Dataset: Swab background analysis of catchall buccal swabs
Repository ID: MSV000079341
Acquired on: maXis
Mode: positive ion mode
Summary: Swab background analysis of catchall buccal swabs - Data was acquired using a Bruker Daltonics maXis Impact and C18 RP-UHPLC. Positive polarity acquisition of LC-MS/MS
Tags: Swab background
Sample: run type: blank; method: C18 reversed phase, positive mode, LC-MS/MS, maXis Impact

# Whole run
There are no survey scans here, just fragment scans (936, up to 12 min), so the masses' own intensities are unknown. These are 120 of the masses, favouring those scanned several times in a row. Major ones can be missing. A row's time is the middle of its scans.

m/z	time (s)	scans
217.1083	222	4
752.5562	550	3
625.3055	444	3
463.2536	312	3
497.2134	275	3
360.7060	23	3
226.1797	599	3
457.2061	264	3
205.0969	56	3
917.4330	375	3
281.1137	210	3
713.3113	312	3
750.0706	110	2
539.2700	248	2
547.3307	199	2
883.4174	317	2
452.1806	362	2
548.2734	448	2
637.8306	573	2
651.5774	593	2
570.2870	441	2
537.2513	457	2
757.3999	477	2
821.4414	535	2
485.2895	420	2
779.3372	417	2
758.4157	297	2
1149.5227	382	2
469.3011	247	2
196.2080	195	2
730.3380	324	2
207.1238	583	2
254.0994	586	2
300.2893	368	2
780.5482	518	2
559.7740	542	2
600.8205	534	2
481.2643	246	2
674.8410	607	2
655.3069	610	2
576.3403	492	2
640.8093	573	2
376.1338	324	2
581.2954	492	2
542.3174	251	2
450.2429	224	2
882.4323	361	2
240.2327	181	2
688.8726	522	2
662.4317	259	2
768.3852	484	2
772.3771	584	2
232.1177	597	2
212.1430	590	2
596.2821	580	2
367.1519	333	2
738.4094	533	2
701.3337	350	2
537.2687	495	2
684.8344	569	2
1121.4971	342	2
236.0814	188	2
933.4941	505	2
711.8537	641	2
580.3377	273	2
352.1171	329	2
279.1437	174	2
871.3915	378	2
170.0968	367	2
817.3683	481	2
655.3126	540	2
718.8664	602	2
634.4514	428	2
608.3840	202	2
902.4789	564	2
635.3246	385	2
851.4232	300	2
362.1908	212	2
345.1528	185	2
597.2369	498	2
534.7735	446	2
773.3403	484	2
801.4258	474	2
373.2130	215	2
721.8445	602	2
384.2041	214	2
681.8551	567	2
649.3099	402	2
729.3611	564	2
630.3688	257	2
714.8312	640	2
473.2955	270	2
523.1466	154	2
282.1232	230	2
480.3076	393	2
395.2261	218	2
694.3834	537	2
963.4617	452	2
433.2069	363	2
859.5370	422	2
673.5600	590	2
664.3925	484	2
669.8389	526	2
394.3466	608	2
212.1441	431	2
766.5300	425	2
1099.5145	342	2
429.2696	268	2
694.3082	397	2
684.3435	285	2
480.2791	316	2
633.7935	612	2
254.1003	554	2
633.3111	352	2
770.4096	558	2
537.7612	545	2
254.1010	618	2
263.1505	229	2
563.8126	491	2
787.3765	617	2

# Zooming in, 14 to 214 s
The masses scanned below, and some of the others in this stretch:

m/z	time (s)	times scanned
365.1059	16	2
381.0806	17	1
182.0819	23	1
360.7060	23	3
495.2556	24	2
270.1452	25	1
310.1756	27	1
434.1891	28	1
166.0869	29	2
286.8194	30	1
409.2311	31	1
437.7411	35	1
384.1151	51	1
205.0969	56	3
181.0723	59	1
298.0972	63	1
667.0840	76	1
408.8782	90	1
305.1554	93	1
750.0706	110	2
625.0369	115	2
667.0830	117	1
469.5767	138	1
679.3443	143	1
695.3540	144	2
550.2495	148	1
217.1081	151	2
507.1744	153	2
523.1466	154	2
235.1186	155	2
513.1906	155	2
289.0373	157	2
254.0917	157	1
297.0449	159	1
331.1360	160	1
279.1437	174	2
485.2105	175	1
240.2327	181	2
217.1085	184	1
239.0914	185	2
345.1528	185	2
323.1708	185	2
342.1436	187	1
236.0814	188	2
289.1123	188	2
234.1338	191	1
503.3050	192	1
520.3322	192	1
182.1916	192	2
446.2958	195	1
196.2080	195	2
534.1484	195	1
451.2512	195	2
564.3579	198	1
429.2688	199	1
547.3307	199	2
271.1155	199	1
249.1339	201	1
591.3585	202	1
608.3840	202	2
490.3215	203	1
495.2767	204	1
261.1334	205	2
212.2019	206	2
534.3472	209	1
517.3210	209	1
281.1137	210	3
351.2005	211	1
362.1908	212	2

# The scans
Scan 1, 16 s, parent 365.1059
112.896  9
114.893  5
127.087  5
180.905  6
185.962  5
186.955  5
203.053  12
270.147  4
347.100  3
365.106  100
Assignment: Losses from the precursor: C6H10O5 to 203.053.

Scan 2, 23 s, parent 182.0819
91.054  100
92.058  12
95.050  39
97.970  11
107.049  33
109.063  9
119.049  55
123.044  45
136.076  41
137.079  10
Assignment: Assigned product ions: 136.076 C8H10NO+, 123.044 C7H7O2+, 119.049 C8H7O+, 107.049 C7H7O+, 95.050 C6H7O+, 91.054 C7H7+. C9H11NO3, [M+H]+: Tyrosine or an isomer (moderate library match). NC(Cc1ccc(O)cc1)C(=O)O. Belongs to Carboxylic acids and derivatives.

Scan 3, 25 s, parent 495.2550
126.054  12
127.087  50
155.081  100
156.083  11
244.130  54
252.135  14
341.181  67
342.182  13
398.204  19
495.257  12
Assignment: Peaks explained: 244.130 C10H18N3O4+, 155.081 C7H11N2O2+. Likely formula C22H34N6O7 ([M+H]+, ion C22H35N6O7+). (p = 0.97). Likely class: Polypeptides.
Candidates for C22H34N6O7 [M+H]+, with the chance of each: 0.23 NCC(=O)N1CCCC1C(=O)N1CCCC1C(=O)N1CCCC1C(=O)NC(CCC(N)=O)C(=O)O (in silico) | 0.77 not listed

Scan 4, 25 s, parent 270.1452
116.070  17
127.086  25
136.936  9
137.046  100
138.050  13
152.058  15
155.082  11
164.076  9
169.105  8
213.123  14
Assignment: Ranked ion formulas (unconfirmed): C12H20N3O4+, score 0.20. Fragments with one fitting formula: 116.070 C5H10NO2+.

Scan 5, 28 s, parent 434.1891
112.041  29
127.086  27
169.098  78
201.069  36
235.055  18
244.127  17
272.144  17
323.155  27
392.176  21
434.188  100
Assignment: Ranked ion formulas (unconfirmed): C25H28N3O2S+, score 0.22. Fragments with one fitting formula: 112.041 C5H6NO2+.

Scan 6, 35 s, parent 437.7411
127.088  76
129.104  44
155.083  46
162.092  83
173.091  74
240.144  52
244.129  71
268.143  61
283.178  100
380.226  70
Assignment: Not annotated.

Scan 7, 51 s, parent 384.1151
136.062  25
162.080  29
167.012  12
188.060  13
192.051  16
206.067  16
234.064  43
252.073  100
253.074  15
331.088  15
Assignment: Peaks explained: 331.088 C11H15N4O8+, 234.064 C9H8N5O3+. [M+H]+ of C14H17N5O8: S-N6-succinyladenosine, O=C(O)CC(Nc1ncnc2c1ncn2C1OC(CO)C(O)C1O)C(=O)O. (p = 0.93).
Candidates for C14H17N5O8 [M+H]+, with the chance of each: 0.93 S-N6-succinyladenosine, O=C(O)CC(Nc1ncnc2c1ncn2C1OC(CO)C(O)C1O)C(=O)O | 0.07 not listed

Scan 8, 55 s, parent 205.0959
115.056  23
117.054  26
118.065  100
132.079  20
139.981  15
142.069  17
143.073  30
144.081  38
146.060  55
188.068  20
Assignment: Fragment formulas: 146.060 C9H8NO+, 118.065 C8H8N+. [M+H]+ of C11H12N2O2; best candidate, uncertain: Tryptophan, NC(Cc1c[nH]c2ccccc12)C(=O)O. (p = 0.66). Likely class: Indoles and derivatives.
Candidates for C11H12N2O2 [M+H]+, with the chance of each: 0.66 Tryptophan, NC(Cc1c[nH]c2ccccc12)C(=O)O | 0.34 not listed

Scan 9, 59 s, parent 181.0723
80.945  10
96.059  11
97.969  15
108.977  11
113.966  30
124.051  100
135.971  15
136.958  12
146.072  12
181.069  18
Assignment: [M+H]+ of C7H8N4O2; best candidate, uncertain: Theophylline, Cn1c(=O)c2[nH]cnc2n(C)c1=O. Some main peaks are unassigned, so the spectrum may be mixed.

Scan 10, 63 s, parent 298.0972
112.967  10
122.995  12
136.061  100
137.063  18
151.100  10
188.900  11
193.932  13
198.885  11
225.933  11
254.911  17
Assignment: Not annotated.

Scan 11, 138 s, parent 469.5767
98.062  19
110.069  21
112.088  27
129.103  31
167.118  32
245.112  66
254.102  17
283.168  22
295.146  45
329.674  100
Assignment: No confident match or formula.

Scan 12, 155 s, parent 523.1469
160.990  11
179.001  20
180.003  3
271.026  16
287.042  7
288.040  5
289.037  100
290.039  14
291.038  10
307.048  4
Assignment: Ranked ion formulas (unconfirmed): C23H28N2O10P+, score 0.11.

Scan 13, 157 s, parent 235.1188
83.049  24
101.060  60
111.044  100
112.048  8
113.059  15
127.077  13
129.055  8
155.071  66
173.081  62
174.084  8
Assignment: [M+H]+ of C10H18O6; best candidate, uncertain: 6-[2-(2-hydroxyethoxy)ethoxy]-6-oxohexanoic acid, O=C(O)CCCCC(=O)OCCOCCO. (p = 0.51).
Candidates for C10H18O6 [M+H]+, with the chance of each: 0.51 6-[2-(2-hydroxyethoxy)ethoxy]-6-oxohexanoic acid, O=C(O)CCCCC(=O)OCCOCCO | 0.18 bis(2-hydroxyethyl) hexanedioate, O=C(CCCCC(=O)OCCO)OCCO | 0.31 not listed

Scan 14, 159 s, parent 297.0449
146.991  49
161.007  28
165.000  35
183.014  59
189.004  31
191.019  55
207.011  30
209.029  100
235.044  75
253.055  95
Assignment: Ranked ion formulas (unconfirmed): C10H17O6S2+, score 0.42. Losses from the precursor: CO2 to 253.055.

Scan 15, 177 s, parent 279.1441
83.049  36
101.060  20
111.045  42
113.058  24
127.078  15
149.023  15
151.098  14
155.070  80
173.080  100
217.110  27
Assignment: [M+H]+ of C12H22O7; a weak lead is O=C(CCCCC(=O)OCCOCCO)OCCO or something close to it. A better scan would help confirm this. (p = 0.50).
Candidates for C12H22O7 [M+H]+, with the chance of each: 0.22 O=C(CCCCC(=O)OCCOCCO)OCCO | 0.03 6-[2-[2-(2-hydroxyethoxy)ethoxy]ethoxy]-6-oxohexanoic acid, O=C(O)CCCCC(=O)OCCOCCOCCO | 0.75 not listed

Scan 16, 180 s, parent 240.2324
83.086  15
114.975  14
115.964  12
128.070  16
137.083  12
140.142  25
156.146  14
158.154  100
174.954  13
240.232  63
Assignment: Tentative composition C15H30NO+.

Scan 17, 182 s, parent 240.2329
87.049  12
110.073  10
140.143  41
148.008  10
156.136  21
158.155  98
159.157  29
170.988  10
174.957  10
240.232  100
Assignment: Assigned product ions: 158.155 C9H20NO+, 140.143 C9H18N+. Tentative composition C15H30NO+. (p = 0.59)

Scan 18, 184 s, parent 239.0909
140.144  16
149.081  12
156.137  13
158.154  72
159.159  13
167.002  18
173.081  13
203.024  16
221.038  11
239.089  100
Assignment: Tentative composition C10H16NaO5+. This ion alone may not settle the call. Some main peaks are unassigned, so the spectrum may be mixed.

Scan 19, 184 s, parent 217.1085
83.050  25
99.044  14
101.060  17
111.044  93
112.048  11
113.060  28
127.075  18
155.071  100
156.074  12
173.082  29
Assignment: [M+H]+ of C10H16O5; a weak lead is Lactone G (AA-DEG), O=C1CCCCC(=O)OCCOCCO1 or something close to it. (p = 0.55).
Candidates, with the chance of each: 0.16 Lactone G (AA-DEG), O=C1CCCCC(=O)OCCOCCO1 as [M+H]+ | 0.16 bis(2-hydroxyethyl) hexanedioate, O=C(CCCCC(=O)OCCO)OCCO as [M+H-H2O]+ | 0.68 not listed

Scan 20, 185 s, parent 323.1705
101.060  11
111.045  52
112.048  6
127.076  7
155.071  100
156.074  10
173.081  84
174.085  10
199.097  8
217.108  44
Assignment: Fragment formulas: 217.108 C10H17O5+, 173.081 C8H13O4+, 155.071 C8H11O3+, 111.045 C6H7O2+. Composition C14H27O8+; not identified further. (p = 0.98) Likely class: Fatty Acyls.

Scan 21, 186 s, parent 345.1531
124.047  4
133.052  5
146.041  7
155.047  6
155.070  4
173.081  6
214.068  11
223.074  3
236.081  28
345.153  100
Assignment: Composition C14H26NaO8+; not identified further. This ion alone may not settle the call.

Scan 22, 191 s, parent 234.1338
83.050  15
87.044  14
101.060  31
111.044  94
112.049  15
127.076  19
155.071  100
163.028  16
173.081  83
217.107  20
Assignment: [M+NH4]+ of C10H16O5; best candidate, uncertain: Lactone G (AA-DEG), O=C1CCCCC(=O)OCCOCCO1. (p = 0.65).
Candidates for C10H16O5 [M+NH4]+, with the chance of each: 0.65 Lactone G (AA-DEG), O=C1CCCCC(=O)OCCOCCO1 | 0.07 6-O-ethenyl 1-O-(2-hydroxyethyl) hexanedioate, C=COC(=O)CCCCC(=O)OCCO | 0.04 6-(2-ethenoxyethoxy)-6-oxohexanoic acid, C=COCCOC(=O)CCCCC(=O)O | 0.03 8-(2-hydroxyethoxy)-1,4-dioxaspiro[4.5]decan-6-one, O=C1CC(OCCO)CCC12OCCO2 | 0.21 not listed

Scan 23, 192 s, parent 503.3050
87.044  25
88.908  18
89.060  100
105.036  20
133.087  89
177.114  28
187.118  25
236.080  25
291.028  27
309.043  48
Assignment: Composition C22H47O12+; not identified further. This ion alone may not settle the call. Some main peaks are unassigned, so the spectrum may be mixed.

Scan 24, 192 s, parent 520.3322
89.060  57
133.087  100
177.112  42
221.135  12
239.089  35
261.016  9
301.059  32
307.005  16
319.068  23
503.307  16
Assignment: [M+NH4]+ of C22H46O12, probably undecaethylene glycol, OCCOCCOCCOCCOCCOCCOCCOCCOCCOCCOCCO. (p = 0.82). Likely class: Organooxygen compounds.
Candidates for C22H46O12 [M+NH4]+, with the chance of each: 0.82 undecaethylene glycol, OCCOCCOCCOCCOCCOCCOCCOCCOCCOCCOCCO | 0.13 CCOC(O)COCCOCCOCCOCCOCCOCCOCCOCCOCCO | 0.05 not listed

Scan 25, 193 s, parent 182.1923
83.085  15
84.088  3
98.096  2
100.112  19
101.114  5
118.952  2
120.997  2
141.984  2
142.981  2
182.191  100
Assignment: Tentative composition C12H24N+. A better scan would help confirm this. (p = 0.84)

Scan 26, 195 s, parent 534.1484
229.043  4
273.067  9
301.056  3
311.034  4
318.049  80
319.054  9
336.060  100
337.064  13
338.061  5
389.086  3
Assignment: Ranked ion formulas (unconfirmed): C21H28NO15+, score 0.12.

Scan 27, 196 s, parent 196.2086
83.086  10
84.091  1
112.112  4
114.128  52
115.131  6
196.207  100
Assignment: [M+H]+ of C13H25N, probably N,N-Dicyclohexylmethylamine, CN(C1CCCCC1)C1CCCCC1. (p = 0.88). Likely class: Organonitrogen compounds.
Candidates for C13H25N [M+H]+, with the chance of each: 0.88 N,N-Dicyclohexylmethylamine, CN(C1CCCCC1)C1CCCCC1 | 0.05 N-hept-6-enylcyclohexanamine, C=CCCCCCNC1CCCCC1 | 0.07 not listed

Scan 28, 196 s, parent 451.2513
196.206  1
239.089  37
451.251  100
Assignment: [M+Na]+ of C19H40O10; best candidate, uncertain: nonaethylene glycol monomethyl ether, COCCOCCOCCOCCOCCOCCOCCOCCOCCO. (p = 0.64) Likely class: Organooxygen compounds. This ion alone may not settle the call.

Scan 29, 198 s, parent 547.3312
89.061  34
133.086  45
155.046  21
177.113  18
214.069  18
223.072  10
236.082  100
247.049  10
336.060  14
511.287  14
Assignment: Tentative composition C24H51O13+. This ion alone may not settle the call. (p = 0.83)

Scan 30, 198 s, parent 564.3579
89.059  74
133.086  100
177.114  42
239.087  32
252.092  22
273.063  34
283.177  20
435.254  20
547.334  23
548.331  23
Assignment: Tentative composition C24H54NO13+. (p = 0.85) Likely class: Organooxygen compounds.

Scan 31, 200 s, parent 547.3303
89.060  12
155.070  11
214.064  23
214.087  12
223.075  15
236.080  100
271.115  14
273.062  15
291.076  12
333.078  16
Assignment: Tentative composition C24H51O13+. This ion alone may not settle the call. Some main peaks are unassigned, so the spectrum may be mixed.

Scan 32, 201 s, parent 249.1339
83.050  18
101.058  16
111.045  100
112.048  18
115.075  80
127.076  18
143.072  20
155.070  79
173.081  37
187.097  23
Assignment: Ranked ion formulas (unconfirmed): C11H21O6+, score 0.52; C12H17N4O2+, score 0.20. If right, neutral C11H20O6, [M+H]+. Under C11H21O6+: assigned product ions: 173.081 C8H13O4+, 155.070 C8H11O3+, 115.075 C6H11O2+, 111.045 C6H7O2+.

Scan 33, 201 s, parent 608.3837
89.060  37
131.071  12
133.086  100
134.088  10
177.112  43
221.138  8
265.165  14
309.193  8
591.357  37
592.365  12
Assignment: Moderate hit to HO-PEG13-OH, OCCOCCOCCOCCOCCOCCOCCOCCOCCOCCOCCOCCOCCO; C26H54O14 as [M+NH4]+. The formula is firmer than the structure.

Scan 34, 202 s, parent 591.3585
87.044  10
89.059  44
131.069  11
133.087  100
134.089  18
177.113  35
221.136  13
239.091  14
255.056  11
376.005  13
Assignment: Comes out with scan 33, and together they fit one molecule, C26H54O14, as [M+NH4]+ there and [M+H]+ here. [M+H]+ of C26H54O14, probably HO-PEG13-OH, OCCOCCOCCOCCOCCOCCOCCOCCOCCOCCOCCOCCOCCO. (p = 0.83). Likely class: Organooxygen compounds.
Candidates for C26H54O14 [M+H]+, with the chance of each: 0.83 HO-PEG13-OH, OCCOCCOCCOCCOCCOCCOCCOCCOCCOCCOCCOCCOCCO | 0.17 not listed

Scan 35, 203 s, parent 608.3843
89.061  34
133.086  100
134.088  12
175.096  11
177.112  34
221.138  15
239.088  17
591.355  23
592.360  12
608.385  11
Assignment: Appears at about the same time as scan 34, and the two masses fit one molecule, C26H54O14, as [M+H]+ there and [M+NH4]+ here. Assigned ions: 591.355 C26H55O14+, 177.112 C8H17O4+, 133.086 C6H13O3+, 89.061 C4H9O2+. [M+NH4]+ of C26H54O14, probably HO-PEG13-OH, OCCOCCOCCOCCOCCOCCOCCOCCOCCOCCOCCOCCOCCO. (p = 0.76).
Candidates for C26H54O14 [M+NH4]+, with the chance of each: 0.76 HO-PEG13-OH, OCCOCCOCCOCCOCCOCCOCCOCCOCCOCCOCCOCCOCCO | 0.24 not listed

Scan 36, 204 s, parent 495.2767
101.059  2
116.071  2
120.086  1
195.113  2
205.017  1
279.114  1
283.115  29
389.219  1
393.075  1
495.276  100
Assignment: Tentative composition C21H44NaO11+. This ion alone may not settle the call.

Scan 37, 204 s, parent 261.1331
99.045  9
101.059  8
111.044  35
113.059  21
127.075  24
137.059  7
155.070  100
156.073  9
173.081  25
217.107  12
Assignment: Ranked ion formulas (unconfirmed): C12H21O6+, score 0.63; C13H17N4O2+, score 0.13. If right, neutral C12H20O6, [M+H]+.

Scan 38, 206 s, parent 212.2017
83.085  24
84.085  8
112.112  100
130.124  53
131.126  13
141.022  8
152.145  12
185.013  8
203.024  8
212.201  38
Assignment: Peaks explained: 152.145 C10H18N+, 130.124 C7H16NO+, 112.112 C7H14N+, 83.085 C6H11+. Likely formula C13H25NO ([M+H]+, ion C13H26NO+). (p = 0.90).
Candidates for C13H25NO [M+H]+, with the chance of each: 0.09 N-cyclohexyl-N-methylcyclohexanamine oxide, C[N+]([O-])(C1CCCCC1)C1CCCCC1 (in silico) | 0.07 2-[cyclohexyl(methyl)amino]cyclohexan-1-ol, CN(C1CCCCC1)C1CCCCC1O | 0.84 not listed

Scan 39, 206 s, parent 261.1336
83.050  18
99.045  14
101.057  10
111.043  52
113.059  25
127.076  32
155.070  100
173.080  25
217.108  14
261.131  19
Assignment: Ranked ion formulas (unconfirmed): C12H21O6+, score 0.64; C13H17N4O2+, score 0.31. If right, neutral C12H20O6, [M+H]+. Under C12H21O6+: peaks explained: 155.070 C8H11O3+, 127.076 C7H11O2+, 111.043 C6H7O2+.

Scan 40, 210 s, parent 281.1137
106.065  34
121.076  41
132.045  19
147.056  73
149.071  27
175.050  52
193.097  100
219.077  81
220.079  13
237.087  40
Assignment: Likely formula C13H16N2O5 ([M+H]+, ion C13H17N2O5+). (p = 0.74).
Candidates, with the chance of each: 0.11 Cc1ccc(NC(=O)OCCO)cc1NC(=O)OCCO as [M+H-H2O]+ | 0.03 C=COC(=O)Nc1cc(NC(=O)OCCO)ccc1C as [M+H]+ (in silico) | 0.86 not listed

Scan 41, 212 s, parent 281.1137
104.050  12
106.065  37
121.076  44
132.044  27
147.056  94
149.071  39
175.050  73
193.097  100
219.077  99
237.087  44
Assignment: Likely formula C13H16N2O5 ([M+H]+, ion C13H17N2O5+). (p = 0.74).
Candidates, with the chance of each: 0.11 Cc1ccc(NC(=O)OCCO)cc1NC(=O)OCCO as [M+H-H2O]+ | 0.03 C=COC(=O)Nc1cc(NC(=O)OCCO)ccc1C as [M+H]+ (in silico) | 0.86 not listed

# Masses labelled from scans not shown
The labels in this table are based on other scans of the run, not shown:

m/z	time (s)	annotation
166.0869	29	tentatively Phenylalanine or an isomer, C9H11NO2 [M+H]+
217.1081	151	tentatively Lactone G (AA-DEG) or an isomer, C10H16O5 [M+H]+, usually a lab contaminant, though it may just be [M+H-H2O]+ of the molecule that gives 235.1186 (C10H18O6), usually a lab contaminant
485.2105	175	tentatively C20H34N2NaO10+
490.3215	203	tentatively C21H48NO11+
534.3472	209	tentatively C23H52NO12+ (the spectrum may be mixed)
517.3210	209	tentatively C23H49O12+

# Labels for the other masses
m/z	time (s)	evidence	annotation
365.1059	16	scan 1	unknown
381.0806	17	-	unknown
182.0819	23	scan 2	tentatively Tyrosine or an isomer, C9H11NO3 [M+H]+
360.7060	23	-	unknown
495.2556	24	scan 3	probably C22H34N6O7 [M+H]+
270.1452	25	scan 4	unknown
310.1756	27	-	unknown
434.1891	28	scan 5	unknown
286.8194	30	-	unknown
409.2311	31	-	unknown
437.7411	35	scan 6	unknown
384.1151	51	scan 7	S-N6-succinyladenosine, C14H17N5O8 [M+H]+
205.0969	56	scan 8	tentatively Tryptophan, C11H12N2O2 [M+H]+
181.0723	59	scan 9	tentatively Theophylline, C7H8N4O2 [M+H]+ (the spectrum may be mixed)
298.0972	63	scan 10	unknown
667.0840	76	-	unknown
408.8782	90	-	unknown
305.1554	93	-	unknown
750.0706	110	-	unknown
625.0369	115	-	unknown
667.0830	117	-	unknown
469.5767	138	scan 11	unknown
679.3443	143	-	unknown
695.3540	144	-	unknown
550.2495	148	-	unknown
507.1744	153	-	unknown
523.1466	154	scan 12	unknown
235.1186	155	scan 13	tentatively 6-[2-(2-hydroxyethoxy)ethoxy]-6-oxohexanoic acid, C10H18O6 [M+H]+, usually a lab contaminant
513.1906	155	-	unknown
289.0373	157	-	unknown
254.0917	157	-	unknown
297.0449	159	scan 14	unknown
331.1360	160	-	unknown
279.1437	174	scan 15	tentatively O=C(CCCCC(=O)OCCOCCO)OCCO or an isomer, C12H22O7 [M+H]+, usually a lab contaminant
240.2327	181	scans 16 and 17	tentatively C15H30NO+
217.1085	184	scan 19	tentatively Lactone G (AA-DEG) or an isomer, C10H16O5 [M+H]+, usually a lab contaminant
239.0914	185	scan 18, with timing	probably [M+Na]+ of the molecule that gives 217.1085 (tentatively Lactone G (AA-DEG) or an isomer), usually a lab contaminant
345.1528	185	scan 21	probably C14H26NaO8+
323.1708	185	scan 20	C14H27O8+
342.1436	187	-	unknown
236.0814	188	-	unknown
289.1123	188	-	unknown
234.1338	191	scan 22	tentatively Lactone G (AA-DEG), C10H16O5 [M+NH4]+, usually a lab contaminant
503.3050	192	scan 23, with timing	probably [M+H]+ of the molecule that gives 520.3322 (likely undecaethylene glycol), usually a lab contaminant
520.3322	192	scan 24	likely undecaethylene glycol, C22H46O12 [M+NH4]+, usually a lab contaminant
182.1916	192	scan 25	tentatively C12H24N+
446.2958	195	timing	probably [M+NH4]+ of the molecule that gives 451.2512 (tentatively nonaethylene glycol monomethyl ether), usually a lab contaminant
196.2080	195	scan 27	likely N,N-Dicyclohexylmethylamine, C13H25N [M+H]+, usually a lab contaminant
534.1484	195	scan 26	unknown
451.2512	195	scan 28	tentatively nonaethylene glycol monomethyl ether, C19H40O10 [M+Na]+, usually a lab contaminant
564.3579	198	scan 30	tentatively C24H54NO13+
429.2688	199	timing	probably [M+H]+ of the molecule that gives 451.2512 (tentatively nonaethylene glycol monomethyl ether), usually a lab contaminant
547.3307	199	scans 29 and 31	tentatively C24H51O13+
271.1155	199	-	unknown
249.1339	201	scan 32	unknown
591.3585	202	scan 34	likely HO-PEG13-OH, C26H54O14 [M+H]+, usually a lab contaminant
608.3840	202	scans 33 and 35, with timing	probably [M+NH4]+ of the molecule that gives 591.3585 (likely HO-PEG13-OH), usually a lab contaminant
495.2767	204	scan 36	tentatively C21H44NaO11+
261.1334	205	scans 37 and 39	unknown
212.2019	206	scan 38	probably C13H25NO [M+H]+
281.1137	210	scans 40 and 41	probably C13H16N2O5 [M+H]+
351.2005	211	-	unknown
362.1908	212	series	likely a PEG-type polymer or detergent, in a series 44.026 Da apart in neutral mass

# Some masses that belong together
- At 184 s, 2 masses probably come from one molecule, tentatively Lactone G (AA-DEG) or an isomer (C10H16O5), usually a lab contaminant: 217.1085 [M+H]+ and 239.0914 [M+Na]+.
- At 192 s, 2 masses probably come from one molecule, likely undecaethylene glycol (C22H46O12), usually a lab contaminant: 520.3322 [M+NH4]+ and 503.3050 [M+H]+.
- At 195 s, 3 masses probably come from one molecule, tentatively nonaethylene glycol monomethyl ether (C19H40O10), usually a lab contaminant: 451.2512 [M+Na]+, 429.2688 [M+H]+ and 446.2958 [M+NH4]+.
- At 202 s, 2 masses probably come from one molecule, likely HO-PEG13-OH (C26H54O14), usually a lab contaminant: 591.3585 [M+H]+ and 608.3840 [M+NH4]+.